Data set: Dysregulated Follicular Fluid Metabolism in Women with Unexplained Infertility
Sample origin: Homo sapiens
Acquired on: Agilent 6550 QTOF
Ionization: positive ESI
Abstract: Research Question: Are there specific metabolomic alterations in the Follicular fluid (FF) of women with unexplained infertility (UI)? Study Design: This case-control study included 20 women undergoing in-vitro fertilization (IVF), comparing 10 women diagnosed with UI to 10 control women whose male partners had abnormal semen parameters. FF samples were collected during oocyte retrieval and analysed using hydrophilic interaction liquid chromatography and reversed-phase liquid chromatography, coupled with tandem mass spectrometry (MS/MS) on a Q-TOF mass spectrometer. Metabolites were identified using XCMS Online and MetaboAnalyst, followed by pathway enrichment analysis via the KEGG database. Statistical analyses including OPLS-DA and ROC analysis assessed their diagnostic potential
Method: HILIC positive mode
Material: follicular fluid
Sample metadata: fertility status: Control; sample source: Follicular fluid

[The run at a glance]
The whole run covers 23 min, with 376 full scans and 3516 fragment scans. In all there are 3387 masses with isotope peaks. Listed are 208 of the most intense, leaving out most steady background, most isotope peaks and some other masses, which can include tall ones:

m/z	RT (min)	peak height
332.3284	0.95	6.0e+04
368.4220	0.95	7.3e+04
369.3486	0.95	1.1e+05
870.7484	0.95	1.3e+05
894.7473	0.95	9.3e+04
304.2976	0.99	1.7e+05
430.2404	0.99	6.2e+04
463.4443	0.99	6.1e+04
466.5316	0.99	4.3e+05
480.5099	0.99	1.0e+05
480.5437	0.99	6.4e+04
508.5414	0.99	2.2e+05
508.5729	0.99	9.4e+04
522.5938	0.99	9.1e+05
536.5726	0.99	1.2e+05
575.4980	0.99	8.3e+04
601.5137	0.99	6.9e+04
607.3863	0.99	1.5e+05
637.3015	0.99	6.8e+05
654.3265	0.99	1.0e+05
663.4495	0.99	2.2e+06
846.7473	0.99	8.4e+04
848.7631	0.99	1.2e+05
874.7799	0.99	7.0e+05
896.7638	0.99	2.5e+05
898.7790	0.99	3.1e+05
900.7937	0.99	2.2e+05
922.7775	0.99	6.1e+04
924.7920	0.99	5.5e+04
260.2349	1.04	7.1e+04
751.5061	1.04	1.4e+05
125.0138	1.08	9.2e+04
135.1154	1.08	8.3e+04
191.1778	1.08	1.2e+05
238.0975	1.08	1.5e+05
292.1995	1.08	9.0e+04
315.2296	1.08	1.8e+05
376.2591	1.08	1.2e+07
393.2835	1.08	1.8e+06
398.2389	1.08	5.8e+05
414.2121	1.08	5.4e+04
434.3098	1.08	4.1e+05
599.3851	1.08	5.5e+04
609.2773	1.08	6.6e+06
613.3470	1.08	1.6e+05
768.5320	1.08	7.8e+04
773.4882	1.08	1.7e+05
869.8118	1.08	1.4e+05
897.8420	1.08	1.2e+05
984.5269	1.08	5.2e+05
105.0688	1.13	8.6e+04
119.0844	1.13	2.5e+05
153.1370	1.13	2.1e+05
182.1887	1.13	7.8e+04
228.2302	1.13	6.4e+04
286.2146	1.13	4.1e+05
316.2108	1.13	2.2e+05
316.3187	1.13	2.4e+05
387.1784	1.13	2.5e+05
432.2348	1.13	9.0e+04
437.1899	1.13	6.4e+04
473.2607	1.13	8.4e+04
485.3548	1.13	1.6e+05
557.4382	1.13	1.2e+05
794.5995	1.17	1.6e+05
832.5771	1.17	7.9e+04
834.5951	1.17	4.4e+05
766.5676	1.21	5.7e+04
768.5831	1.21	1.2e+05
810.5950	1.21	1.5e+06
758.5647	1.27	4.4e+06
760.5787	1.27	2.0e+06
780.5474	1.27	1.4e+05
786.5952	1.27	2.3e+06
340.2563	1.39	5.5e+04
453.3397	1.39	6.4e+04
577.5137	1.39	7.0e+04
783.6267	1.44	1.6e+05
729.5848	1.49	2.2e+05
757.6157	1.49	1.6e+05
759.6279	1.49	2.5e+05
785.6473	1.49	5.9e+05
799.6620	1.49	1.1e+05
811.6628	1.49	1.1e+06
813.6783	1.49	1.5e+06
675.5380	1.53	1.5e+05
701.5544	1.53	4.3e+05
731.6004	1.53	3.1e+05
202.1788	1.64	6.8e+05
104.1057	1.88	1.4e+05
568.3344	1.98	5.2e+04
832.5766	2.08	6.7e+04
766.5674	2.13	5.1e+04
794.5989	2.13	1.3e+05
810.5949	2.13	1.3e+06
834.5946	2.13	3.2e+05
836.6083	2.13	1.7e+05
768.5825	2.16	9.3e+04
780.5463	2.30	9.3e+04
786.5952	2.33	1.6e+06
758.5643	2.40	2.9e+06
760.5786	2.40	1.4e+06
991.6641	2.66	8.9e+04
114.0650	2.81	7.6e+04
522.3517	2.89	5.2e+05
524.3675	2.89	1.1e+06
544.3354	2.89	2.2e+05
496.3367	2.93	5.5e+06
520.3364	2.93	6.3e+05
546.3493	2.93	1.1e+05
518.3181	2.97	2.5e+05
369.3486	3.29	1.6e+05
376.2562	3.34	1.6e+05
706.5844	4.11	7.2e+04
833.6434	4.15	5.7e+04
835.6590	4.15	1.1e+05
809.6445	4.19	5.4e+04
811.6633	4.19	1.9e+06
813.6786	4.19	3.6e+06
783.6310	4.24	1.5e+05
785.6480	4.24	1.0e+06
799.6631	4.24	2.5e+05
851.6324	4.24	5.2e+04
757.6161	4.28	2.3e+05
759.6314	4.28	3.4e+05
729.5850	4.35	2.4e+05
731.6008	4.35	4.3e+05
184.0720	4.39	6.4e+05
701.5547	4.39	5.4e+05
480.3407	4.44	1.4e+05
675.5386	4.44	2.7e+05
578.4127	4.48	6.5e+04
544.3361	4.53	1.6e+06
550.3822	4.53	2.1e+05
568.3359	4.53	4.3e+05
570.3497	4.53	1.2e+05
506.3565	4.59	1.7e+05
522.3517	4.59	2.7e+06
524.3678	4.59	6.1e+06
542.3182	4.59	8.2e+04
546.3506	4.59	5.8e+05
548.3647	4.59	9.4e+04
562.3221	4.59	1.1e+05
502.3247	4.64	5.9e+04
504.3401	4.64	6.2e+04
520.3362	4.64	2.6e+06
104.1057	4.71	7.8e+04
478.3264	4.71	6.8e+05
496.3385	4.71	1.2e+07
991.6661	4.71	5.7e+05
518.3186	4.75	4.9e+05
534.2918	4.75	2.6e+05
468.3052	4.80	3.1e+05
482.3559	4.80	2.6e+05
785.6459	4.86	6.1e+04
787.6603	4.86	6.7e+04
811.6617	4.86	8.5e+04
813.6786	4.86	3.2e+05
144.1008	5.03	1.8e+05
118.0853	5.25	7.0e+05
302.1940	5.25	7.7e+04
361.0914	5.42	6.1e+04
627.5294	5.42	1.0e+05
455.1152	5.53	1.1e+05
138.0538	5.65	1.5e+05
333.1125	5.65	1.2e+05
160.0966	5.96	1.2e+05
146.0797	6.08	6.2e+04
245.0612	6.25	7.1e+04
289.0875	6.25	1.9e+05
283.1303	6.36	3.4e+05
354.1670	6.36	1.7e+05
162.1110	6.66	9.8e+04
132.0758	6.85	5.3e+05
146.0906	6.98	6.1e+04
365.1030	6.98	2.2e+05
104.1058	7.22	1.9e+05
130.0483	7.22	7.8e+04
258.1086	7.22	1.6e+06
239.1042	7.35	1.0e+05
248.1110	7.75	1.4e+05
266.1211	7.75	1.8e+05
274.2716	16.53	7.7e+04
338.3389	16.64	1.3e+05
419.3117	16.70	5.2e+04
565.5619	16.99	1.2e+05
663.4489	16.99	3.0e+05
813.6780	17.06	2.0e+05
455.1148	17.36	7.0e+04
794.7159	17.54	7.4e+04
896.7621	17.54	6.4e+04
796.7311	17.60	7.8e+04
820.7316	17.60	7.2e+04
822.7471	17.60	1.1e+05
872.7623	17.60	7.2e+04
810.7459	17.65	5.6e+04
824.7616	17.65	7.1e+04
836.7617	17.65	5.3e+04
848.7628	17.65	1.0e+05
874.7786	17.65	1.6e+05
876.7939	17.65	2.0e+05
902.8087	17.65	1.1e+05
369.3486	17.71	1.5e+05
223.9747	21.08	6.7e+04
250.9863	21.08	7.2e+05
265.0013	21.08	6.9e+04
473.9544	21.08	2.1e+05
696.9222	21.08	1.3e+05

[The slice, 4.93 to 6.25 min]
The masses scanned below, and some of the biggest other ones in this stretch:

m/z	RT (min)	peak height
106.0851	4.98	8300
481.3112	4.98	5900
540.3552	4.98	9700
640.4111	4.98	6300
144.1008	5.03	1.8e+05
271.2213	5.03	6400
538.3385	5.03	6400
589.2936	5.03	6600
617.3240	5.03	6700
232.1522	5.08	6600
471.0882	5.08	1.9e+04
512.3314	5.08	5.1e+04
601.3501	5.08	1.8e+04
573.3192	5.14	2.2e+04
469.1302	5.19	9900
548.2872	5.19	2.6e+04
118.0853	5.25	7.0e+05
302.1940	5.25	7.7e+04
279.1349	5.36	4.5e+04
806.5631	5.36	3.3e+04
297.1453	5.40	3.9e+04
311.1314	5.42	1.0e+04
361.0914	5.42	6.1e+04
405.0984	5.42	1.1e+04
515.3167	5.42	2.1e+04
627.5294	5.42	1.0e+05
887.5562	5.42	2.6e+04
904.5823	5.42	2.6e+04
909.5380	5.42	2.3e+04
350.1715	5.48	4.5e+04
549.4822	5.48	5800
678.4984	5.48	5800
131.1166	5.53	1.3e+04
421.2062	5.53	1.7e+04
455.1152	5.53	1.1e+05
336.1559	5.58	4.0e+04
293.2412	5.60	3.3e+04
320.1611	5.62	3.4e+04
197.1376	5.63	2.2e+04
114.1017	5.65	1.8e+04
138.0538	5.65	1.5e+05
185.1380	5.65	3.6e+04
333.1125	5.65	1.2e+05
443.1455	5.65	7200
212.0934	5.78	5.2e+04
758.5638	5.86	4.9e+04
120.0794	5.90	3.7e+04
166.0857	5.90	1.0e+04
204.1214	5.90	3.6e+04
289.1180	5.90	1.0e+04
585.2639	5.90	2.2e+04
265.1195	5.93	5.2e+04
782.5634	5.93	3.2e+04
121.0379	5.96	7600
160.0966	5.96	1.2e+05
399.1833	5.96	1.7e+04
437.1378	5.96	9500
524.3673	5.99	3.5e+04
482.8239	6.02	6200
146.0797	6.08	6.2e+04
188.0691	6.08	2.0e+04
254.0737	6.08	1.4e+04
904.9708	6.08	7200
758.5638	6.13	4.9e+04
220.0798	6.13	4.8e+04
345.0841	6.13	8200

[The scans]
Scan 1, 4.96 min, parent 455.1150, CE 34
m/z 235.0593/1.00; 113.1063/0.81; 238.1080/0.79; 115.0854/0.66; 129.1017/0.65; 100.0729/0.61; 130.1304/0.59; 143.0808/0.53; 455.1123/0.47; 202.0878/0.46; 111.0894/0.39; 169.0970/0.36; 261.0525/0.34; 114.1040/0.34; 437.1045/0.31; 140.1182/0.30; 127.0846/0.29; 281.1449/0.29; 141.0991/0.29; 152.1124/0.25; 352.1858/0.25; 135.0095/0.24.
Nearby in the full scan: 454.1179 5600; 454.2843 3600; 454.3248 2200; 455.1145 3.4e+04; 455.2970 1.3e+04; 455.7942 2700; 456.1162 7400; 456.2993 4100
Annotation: Precursor loses H2O to 437.1045. By mass alone: 115.0854 C5H11N2O+, 113.1063 C6H13N2+.

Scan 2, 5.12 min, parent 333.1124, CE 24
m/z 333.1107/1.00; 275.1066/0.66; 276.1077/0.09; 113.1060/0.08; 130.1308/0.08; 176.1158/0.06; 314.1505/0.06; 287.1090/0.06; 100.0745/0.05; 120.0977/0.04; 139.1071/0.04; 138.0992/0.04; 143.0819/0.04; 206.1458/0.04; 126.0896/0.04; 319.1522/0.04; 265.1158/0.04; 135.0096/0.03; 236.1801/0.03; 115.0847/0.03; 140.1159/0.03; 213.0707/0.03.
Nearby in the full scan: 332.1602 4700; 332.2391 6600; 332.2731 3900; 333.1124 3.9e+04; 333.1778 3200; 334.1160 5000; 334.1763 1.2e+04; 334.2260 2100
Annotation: By mass alone: 113.1060 C6H13N2+, 100.0745 C5H10NO+.

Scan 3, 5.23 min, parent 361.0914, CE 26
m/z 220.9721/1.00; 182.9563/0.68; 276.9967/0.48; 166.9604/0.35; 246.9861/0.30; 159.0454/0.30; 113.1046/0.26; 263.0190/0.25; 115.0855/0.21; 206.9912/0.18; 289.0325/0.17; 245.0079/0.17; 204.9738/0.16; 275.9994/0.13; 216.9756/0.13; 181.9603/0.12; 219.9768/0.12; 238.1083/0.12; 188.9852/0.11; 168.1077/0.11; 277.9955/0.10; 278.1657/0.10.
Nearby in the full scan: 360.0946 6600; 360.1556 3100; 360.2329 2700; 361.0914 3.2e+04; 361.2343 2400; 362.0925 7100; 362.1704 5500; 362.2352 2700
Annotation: By mass alone: 115.0855 C5H11N2O+.

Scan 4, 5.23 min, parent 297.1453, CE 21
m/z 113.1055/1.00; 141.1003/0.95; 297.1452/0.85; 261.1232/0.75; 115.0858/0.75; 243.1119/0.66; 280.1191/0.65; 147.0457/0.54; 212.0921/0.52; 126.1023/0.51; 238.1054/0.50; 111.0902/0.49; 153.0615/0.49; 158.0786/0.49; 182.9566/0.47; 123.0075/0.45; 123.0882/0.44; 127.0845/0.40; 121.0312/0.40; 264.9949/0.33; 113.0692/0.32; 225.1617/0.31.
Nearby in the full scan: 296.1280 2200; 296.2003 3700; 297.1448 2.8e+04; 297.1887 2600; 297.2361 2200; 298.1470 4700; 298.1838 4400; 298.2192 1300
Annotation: Precursor loses NH3 to 280.1191, 2 H2O to 261.1232. By mass alone: 115.0858 C5H11N2O+, 111.0902 C6H11N2+.

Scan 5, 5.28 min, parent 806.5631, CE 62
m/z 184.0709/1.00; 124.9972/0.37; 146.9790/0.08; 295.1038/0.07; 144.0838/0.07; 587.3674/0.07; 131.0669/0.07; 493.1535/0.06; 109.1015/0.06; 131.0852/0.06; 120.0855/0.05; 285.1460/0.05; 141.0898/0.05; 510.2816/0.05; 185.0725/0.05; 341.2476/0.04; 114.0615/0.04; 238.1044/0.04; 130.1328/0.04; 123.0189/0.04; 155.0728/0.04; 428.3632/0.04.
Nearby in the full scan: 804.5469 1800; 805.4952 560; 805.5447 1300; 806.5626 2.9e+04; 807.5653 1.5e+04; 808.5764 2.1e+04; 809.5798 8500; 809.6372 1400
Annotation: Tentatively the lipid PC 38:6 (C46H80NO8P, [M+H]+). A better scan would help confirm this.
Assigned peaks:
131.0852 C10H11+
141.0898 C8H13O2+
184.0709 C5H15NO4P+
238.1044 C12H16NO4+
285.1460 C18H21O3+

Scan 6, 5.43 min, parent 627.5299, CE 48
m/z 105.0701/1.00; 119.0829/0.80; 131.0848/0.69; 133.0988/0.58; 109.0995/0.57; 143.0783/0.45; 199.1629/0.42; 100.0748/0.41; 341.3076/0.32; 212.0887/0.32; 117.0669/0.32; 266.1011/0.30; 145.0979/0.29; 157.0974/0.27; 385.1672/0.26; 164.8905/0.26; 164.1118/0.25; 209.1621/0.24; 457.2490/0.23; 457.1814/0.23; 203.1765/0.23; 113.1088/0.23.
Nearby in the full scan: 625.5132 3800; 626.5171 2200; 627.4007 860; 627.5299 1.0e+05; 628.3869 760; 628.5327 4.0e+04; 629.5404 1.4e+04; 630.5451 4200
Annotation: Ion formula probably C41H71O4+. Much of the strong signal is not assigned to this ion.

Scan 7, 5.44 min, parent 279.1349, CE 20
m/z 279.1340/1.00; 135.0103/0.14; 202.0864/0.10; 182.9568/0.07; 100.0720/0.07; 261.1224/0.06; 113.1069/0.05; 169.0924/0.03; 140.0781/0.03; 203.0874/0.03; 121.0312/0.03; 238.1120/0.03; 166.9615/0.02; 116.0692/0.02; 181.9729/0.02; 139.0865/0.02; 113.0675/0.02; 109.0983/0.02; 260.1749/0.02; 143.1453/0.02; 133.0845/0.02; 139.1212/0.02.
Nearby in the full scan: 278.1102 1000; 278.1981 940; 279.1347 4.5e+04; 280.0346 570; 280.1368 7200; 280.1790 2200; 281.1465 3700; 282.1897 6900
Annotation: By mass alone: 139.1212 C8H15N2+, 133.0845 C6H13O3+, 116.0692 C5H10NO2+.

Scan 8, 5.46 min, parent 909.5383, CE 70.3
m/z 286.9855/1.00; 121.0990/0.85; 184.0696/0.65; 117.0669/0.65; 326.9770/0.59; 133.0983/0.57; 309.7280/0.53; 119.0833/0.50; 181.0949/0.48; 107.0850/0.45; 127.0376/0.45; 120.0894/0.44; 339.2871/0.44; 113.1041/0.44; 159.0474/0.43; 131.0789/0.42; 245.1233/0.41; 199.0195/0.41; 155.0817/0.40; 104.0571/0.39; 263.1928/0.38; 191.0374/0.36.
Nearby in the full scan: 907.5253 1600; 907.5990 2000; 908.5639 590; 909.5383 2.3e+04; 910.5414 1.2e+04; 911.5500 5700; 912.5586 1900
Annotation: By mass alone: 127.0376 C6H7O3+, 107.0850 C8H11+.

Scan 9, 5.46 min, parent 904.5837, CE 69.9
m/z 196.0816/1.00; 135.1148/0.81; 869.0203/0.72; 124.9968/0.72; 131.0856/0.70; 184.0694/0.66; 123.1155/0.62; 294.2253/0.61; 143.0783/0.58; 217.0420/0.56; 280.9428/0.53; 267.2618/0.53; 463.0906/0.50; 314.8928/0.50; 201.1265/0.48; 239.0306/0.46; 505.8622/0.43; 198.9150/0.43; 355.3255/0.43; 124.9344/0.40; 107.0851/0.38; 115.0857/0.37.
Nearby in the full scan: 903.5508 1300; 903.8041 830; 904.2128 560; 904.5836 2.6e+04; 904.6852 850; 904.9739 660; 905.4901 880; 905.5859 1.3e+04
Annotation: By mass alone: 123.1155 C9H15+, 115.0857 C5H11N2O+.

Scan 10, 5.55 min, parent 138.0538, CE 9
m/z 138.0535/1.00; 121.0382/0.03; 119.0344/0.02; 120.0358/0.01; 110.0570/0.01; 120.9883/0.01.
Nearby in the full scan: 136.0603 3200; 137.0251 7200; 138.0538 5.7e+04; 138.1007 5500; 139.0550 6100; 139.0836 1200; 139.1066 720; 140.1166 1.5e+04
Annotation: Ion formula probably C7H8NO2+. A better scan would help confirm this.

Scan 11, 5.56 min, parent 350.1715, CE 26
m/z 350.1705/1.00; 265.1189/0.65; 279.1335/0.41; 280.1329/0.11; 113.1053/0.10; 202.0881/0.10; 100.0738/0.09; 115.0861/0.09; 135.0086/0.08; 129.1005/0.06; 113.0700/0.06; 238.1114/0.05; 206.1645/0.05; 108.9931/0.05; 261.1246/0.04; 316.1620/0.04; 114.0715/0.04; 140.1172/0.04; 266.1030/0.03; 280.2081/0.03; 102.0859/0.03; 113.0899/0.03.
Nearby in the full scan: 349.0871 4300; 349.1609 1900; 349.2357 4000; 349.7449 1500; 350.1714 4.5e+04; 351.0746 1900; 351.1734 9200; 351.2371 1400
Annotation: By mass alone: 140.1172 C7H14N3+, 129.1005 C6H13N2O+, 113.0700 C5H9N2O+.

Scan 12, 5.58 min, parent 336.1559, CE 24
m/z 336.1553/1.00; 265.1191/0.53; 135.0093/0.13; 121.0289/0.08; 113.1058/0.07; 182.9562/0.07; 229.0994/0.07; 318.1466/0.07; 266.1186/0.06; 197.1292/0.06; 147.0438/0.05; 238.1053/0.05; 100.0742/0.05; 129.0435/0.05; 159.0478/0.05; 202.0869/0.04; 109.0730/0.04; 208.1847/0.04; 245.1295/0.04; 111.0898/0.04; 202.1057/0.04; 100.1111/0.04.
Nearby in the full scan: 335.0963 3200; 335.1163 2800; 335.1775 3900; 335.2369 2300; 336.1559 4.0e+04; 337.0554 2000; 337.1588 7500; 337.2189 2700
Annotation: Candidate ion formulas, none certain: C21H22NO3+ 0.53; C13H26N3O5S+ 0.12. Under C21H22NO3+: assigned ions: 318.1466 C21H20NO2+, 265.1191 C18H17O2+, 245.1295 C19H17+, 229.0994 C18H13+, 100.1111 C6H14N+, 100.0742 C5H10NO+.

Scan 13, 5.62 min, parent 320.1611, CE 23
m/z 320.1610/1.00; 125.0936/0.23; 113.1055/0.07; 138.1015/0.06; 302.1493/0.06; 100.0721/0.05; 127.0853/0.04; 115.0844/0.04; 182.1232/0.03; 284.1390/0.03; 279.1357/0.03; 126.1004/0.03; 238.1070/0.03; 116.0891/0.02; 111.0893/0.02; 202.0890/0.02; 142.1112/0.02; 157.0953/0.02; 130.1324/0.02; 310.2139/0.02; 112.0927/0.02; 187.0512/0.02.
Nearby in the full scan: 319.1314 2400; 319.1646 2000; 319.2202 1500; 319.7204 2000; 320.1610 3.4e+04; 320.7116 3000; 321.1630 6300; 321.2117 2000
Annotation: Precursor loses H2O to 302.1493, 2 H2O to 284.1390. By mass alone: 157.0953 C7H13N2O2+, 138.1015 C7H12N3+, 130.1324 C6H16N3+, 127.0853 C6H11N2O+.

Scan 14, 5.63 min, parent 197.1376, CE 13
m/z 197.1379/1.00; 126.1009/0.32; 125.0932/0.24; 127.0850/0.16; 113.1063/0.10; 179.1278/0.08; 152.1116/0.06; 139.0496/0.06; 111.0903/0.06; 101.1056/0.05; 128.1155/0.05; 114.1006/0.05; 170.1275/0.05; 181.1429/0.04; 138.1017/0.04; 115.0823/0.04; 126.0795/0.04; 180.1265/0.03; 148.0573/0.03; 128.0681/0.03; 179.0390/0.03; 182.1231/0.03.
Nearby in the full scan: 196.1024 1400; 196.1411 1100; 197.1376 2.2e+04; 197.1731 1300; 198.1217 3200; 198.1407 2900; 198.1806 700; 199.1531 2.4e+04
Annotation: Precursor loses H2O to 179.1278, HCN to 170.1275. Candidate ion formulas, none certain: C9H17N4O+ 0.63. The first would be C9H16N4O as [M+H]+. Under C9H17N4O+: assigned product ions: 179.1278 C9H15N4+, 170.1275 C8H16N3O+, 138.1017 C7H12N3+, 127.0850 C6H11N2O+, 126.1009 C6H12N3+, 114.1006 C5H12N3+, 113.1063 C6H13N2+, 111.0903 C6H11N2+, 101.1056 C5H13N2+.

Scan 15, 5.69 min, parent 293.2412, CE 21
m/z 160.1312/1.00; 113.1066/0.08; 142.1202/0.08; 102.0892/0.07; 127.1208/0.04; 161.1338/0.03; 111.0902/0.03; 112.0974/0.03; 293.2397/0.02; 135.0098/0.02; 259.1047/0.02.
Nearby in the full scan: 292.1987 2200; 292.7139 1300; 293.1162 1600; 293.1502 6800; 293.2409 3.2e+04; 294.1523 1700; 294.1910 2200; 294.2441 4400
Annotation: Likely Edetol, CC(O)CN(CCN(CC(C)O)CC(C)O)CC(C)O (C14H32N2O4, [M+H]+). A better scan would help confirm this.
Possible structures for C14H32N2O4 [M+H]+ (probability):
Edetol, CC(O)CN(CCN(CC(C)O)CC(C)O)CC(C)O, p=74%
OCCCN(CCCO)CCN(CCCO)CCCO, p=6%
CCC(O)N(CCN(C(O)CC)C(O)CC)C(O)CC, p=4%
CC(N(CCCO)CCCO)N(CCCO)CCCO, p=3%
other, p=13%
Assigned peaks:
113.1066 C6H13N2+
160.1312 C8H18NO2+ (*CCN(CC(C)O)CC(C)O)
293.2397 C14H33N2O4+ precursor

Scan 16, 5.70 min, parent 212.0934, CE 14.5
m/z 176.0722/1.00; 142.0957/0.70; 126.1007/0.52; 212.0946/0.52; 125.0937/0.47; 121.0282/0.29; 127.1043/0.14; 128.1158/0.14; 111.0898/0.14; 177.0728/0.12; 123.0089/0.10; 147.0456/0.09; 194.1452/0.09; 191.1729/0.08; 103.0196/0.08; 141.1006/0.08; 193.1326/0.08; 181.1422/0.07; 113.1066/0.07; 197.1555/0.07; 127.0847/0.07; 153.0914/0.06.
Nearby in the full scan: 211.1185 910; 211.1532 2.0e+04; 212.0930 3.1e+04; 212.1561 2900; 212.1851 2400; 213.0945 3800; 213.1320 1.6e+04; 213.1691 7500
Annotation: Precursor loses 2 H2O to 176.0722.

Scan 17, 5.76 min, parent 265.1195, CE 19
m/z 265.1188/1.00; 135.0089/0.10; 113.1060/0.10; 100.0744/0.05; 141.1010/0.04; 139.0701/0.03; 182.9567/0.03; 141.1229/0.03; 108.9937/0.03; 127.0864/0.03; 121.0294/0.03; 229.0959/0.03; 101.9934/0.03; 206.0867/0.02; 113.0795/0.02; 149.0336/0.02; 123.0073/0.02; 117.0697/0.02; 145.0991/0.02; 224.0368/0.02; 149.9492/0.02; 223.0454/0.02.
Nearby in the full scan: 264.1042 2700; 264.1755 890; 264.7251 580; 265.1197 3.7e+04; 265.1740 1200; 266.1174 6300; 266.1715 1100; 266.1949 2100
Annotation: By mass alone: 141.1010 C7H13N2O+, 113.1060 C6H13N2+, 100.0744 C5H10NO+.

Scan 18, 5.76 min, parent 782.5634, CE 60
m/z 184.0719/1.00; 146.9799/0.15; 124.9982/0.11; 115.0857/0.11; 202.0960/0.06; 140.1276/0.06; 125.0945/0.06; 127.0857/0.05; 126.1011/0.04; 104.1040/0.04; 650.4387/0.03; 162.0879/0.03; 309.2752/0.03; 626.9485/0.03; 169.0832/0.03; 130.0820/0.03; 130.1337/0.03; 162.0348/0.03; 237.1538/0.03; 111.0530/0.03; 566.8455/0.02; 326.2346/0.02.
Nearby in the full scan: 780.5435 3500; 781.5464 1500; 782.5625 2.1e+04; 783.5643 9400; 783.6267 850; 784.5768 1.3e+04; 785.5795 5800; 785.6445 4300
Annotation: Probably PC 36:4, C44H80NO8P, as [M+H]+.
Assigned peaks:
124.9982 C2H6O4P+
125.0945 C8H13O+
184.0719 C5H15NO4P+

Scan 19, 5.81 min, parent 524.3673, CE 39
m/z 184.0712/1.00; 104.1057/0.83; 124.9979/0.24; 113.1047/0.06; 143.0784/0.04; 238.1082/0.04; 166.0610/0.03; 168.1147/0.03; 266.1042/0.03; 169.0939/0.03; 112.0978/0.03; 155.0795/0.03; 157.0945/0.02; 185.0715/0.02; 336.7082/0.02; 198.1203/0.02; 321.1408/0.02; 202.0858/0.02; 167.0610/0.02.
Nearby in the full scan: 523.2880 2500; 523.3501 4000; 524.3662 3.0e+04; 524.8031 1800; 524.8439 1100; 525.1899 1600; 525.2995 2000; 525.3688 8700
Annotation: [M+H]+ of LPC 18:0, C26H54NO7P (rule-based lipid annotation). The spectrum gives chain length, not branching or attachment site.
Assigned peaks:
104.1057 C5H14NO+
124.9979 C2H6O4P+
184.0712 C5H15NO4P+

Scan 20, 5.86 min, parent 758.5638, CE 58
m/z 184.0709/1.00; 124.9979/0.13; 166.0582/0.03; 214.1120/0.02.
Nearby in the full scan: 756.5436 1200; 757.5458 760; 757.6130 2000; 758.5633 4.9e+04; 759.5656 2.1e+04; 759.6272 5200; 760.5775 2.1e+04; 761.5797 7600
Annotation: Level 3: PC 34:2 | C42H80NO8P | [M+H]+. Sum composition; the individual chains are not resolved.
Assigned peaks:
124.9979 C2H6O4P+
184.0709 C5H15NO4P+

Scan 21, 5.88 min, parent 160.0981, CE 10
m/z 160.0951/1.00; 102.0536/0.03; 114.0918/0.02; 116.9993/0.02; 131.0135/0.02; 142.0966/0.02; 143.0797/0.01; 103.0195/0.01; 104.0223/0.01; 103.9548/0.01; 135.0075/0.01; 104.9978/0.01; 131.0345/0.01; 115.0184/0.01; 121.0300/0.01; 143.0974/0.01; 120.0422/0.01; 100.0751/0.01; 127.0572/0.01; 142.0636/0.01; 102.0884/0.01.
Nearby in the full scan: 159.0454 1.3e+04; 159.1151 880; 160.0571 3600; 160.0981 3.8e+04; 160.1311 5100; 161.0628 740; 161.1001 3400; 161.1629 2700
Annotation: Precursor loses CH2O2 to 114.0918. By mass alone: 100.0751 C5H10NO+.

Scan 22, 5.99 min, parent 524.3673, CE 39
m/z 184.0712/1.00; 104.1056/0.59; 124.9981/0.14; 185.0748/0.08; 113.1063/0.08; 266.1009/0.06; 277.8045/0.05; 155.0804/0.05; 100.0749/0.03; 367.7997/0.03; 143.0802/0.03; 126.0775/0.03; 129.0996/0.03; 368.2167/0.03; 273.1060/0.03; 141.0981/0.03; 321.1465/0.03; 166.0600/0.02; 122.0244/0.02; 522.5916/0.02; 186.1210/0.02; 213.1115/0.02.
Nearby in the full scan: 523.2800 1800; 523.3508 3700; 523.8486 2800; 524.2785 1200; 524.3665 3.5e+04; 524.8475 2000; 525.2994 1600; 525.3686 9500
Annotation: Level 3: LPC 18:0 | C26H54NO7P | [M+H]+. The spectrum gives chain length, not branching or attachment site.
Assigned peaks:
104.1056 C5H14NO+
124.9981 C2H6O4P+
184.0712 C5H15NO4P+

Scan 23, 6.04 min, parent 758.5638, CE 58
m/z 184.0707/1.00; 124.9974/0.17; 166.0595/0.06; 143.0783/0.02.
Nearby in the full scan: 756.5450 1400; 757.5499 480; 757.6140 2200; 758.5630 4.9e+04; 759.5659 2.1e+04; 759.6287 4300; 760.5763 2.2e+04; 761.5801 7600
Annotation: Fragments are those of a phosphatidylcholine. Mass fits PC 34:2, C42H80NO8P, as [M+H]+.
Assigned peaks:
184.0707 C5H15NO4P+

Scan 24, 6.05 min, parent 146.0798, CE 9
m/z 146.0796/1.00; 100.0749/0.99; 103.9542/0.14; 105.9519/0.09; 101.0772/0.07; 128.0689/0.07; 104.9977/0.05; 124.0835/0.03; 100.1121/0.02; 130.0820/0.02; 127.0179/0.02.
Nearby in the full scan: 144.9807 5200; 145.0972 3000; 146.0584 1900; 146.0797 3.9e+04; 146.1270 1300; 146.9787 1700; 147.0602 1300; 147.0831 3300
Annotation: Ion C6H12NO3+, likely [M+H]+ of C6H11NO3; structure open.
Possible structures for C6H11NO3 [M+H]+ (probability):
CN1CC(O)CC1C(=O)O, p=6%
O=C(O)C1CCC(O)CN1, p=6%
other, p=88%
Assigned peaks:
100.0749 C5H10NO+
128.0689 C6H10NO2+
146.0796 C6H12NO3+ precursor

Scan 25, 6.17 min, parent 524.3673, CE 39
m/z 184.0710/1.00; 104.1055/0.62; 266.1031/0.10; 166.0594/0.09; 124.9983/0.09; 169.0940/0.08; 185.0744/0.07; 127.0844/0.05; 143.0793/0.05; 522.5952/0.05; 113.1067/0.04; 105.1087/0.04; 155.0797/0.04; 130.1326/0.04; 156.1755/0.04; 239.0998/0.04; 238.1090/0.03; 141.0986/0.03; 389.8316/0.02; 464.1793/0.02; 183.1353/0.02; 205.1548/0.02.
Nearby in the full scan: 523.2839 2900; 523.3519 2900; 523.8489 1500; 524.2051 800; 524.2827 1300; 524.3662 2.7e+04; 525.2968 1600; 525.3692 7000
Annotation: Level 3: LPC 18:0 | C26H54NO7P | [M+H]+.
Assigned peaks:
104.1055 C5H14NO+
124.9983 C2H6O4P+
184.0710 C5H15NO4P+

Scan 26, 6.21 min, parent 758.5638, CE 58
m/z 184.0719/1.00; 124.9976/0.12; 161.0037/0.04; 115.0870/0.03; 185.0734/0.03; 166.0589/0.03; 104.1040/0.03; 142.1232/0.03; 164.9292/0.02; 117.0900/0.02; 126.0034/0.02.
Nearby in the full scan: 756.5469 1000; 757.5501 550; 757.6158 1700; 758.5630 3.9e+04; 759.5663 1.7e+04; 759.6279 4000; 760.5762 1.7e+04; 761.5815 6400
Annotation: PC 34:2, C42H80NO8P, [M+H]+; phosphatidylcholine by its class-specific fragments.
Assigned peaks:
124.9976 C2H6O4P+
184.0719 C5H15NO4P+

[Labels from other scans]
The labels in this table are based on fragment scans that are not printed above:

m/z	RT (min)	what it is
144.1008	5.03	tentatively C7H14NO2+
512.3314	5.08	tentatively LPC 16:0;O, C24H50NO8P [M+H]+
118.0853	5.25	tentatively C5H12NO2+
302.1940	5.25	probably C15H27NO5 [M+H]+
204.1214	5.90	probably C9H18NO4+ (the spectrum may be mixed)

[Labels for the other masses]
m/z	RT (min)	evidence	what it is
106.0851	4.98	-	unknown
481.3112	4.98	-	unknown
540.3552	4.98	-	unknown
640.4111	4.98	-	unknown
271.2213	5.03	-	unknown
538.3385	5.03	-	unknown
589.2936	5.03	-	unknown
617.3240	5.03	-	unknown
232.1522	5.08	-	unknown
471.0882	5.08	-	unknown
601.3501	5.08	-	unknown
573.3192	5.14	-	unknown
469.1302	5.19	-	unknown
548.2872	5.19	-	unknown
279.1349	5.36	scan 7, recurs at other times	unknown (perhaps background, or a peak's tail)
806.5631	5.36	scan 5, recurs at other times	tentatively PC 38:6, C46H80NO8P [M+H]+ (perhaps background, or a peak's tail)
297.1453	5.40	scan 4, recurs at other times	unknown (perhaps background, or a peak's tail)
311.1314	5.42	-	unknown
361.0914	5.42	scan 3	unknown
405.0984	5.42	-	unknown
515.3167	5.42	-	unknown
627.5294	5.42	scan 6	tentatively C41H71O4+ (the spectrum may be mixed)
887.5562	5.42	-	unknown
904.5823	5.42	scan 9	unknown
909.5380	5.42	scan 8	unknown
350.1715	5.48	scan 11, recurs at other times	unknown (perhaps background, or a peak's tail)
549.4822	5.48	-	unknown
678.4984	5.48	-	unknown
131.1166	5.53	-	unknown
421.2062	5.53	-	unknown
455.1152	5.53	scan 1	unknown
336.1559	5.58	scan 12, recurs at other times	unknown (perhaps background, or a peak's tail)
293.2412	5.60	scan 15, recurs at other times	likely Edetol, C14H32N2O4 [M+H]+, usually a lab contaminant (perhaps background, or a peak's tail)
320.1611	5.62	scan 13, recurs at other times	unknown (perhaps background, or a peak's tail)
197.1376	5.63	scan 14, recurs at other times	unknown (perhaps background, or a peak's tail)
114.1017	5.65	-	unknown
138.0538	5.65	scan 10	tentatively C7H8NO2+
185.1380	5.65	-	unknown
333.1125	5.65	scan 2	unknown
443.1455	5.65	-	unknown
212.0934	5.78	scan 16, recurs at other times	unknown (perhaps background, or a peak's tail)
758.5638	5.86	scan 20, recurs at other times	PC 34:2, C42H80NO8P [M+H]+ (perhaps background, or a peak's tail)
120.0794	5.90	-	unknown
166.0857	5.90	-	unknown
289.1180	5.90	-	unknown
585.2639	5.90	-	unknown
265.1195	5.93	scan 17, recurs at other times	unknown (perhaps background, or a peak's tail)
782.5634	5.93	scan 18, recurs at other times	likely PC 36:4, C44H80NO8P [M+H]+ (perhaps background, or a peak's tail)
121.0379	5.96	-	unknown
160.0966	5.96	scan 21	unknown
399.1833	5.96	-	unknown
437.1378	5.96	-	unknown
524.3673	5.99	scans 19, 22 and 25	LPC 18:0, C26H54NO7P [M+H]+
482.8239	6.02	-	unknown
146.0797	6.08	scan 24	probably C6H11NO3 [M+H]+
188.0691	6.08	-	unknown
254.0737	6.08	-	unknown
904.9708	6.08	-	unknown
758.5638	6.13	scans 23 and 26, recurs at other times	PC 34:2, C42H80NO8P [M+H]+ (perhaps background, or a peak's tail)
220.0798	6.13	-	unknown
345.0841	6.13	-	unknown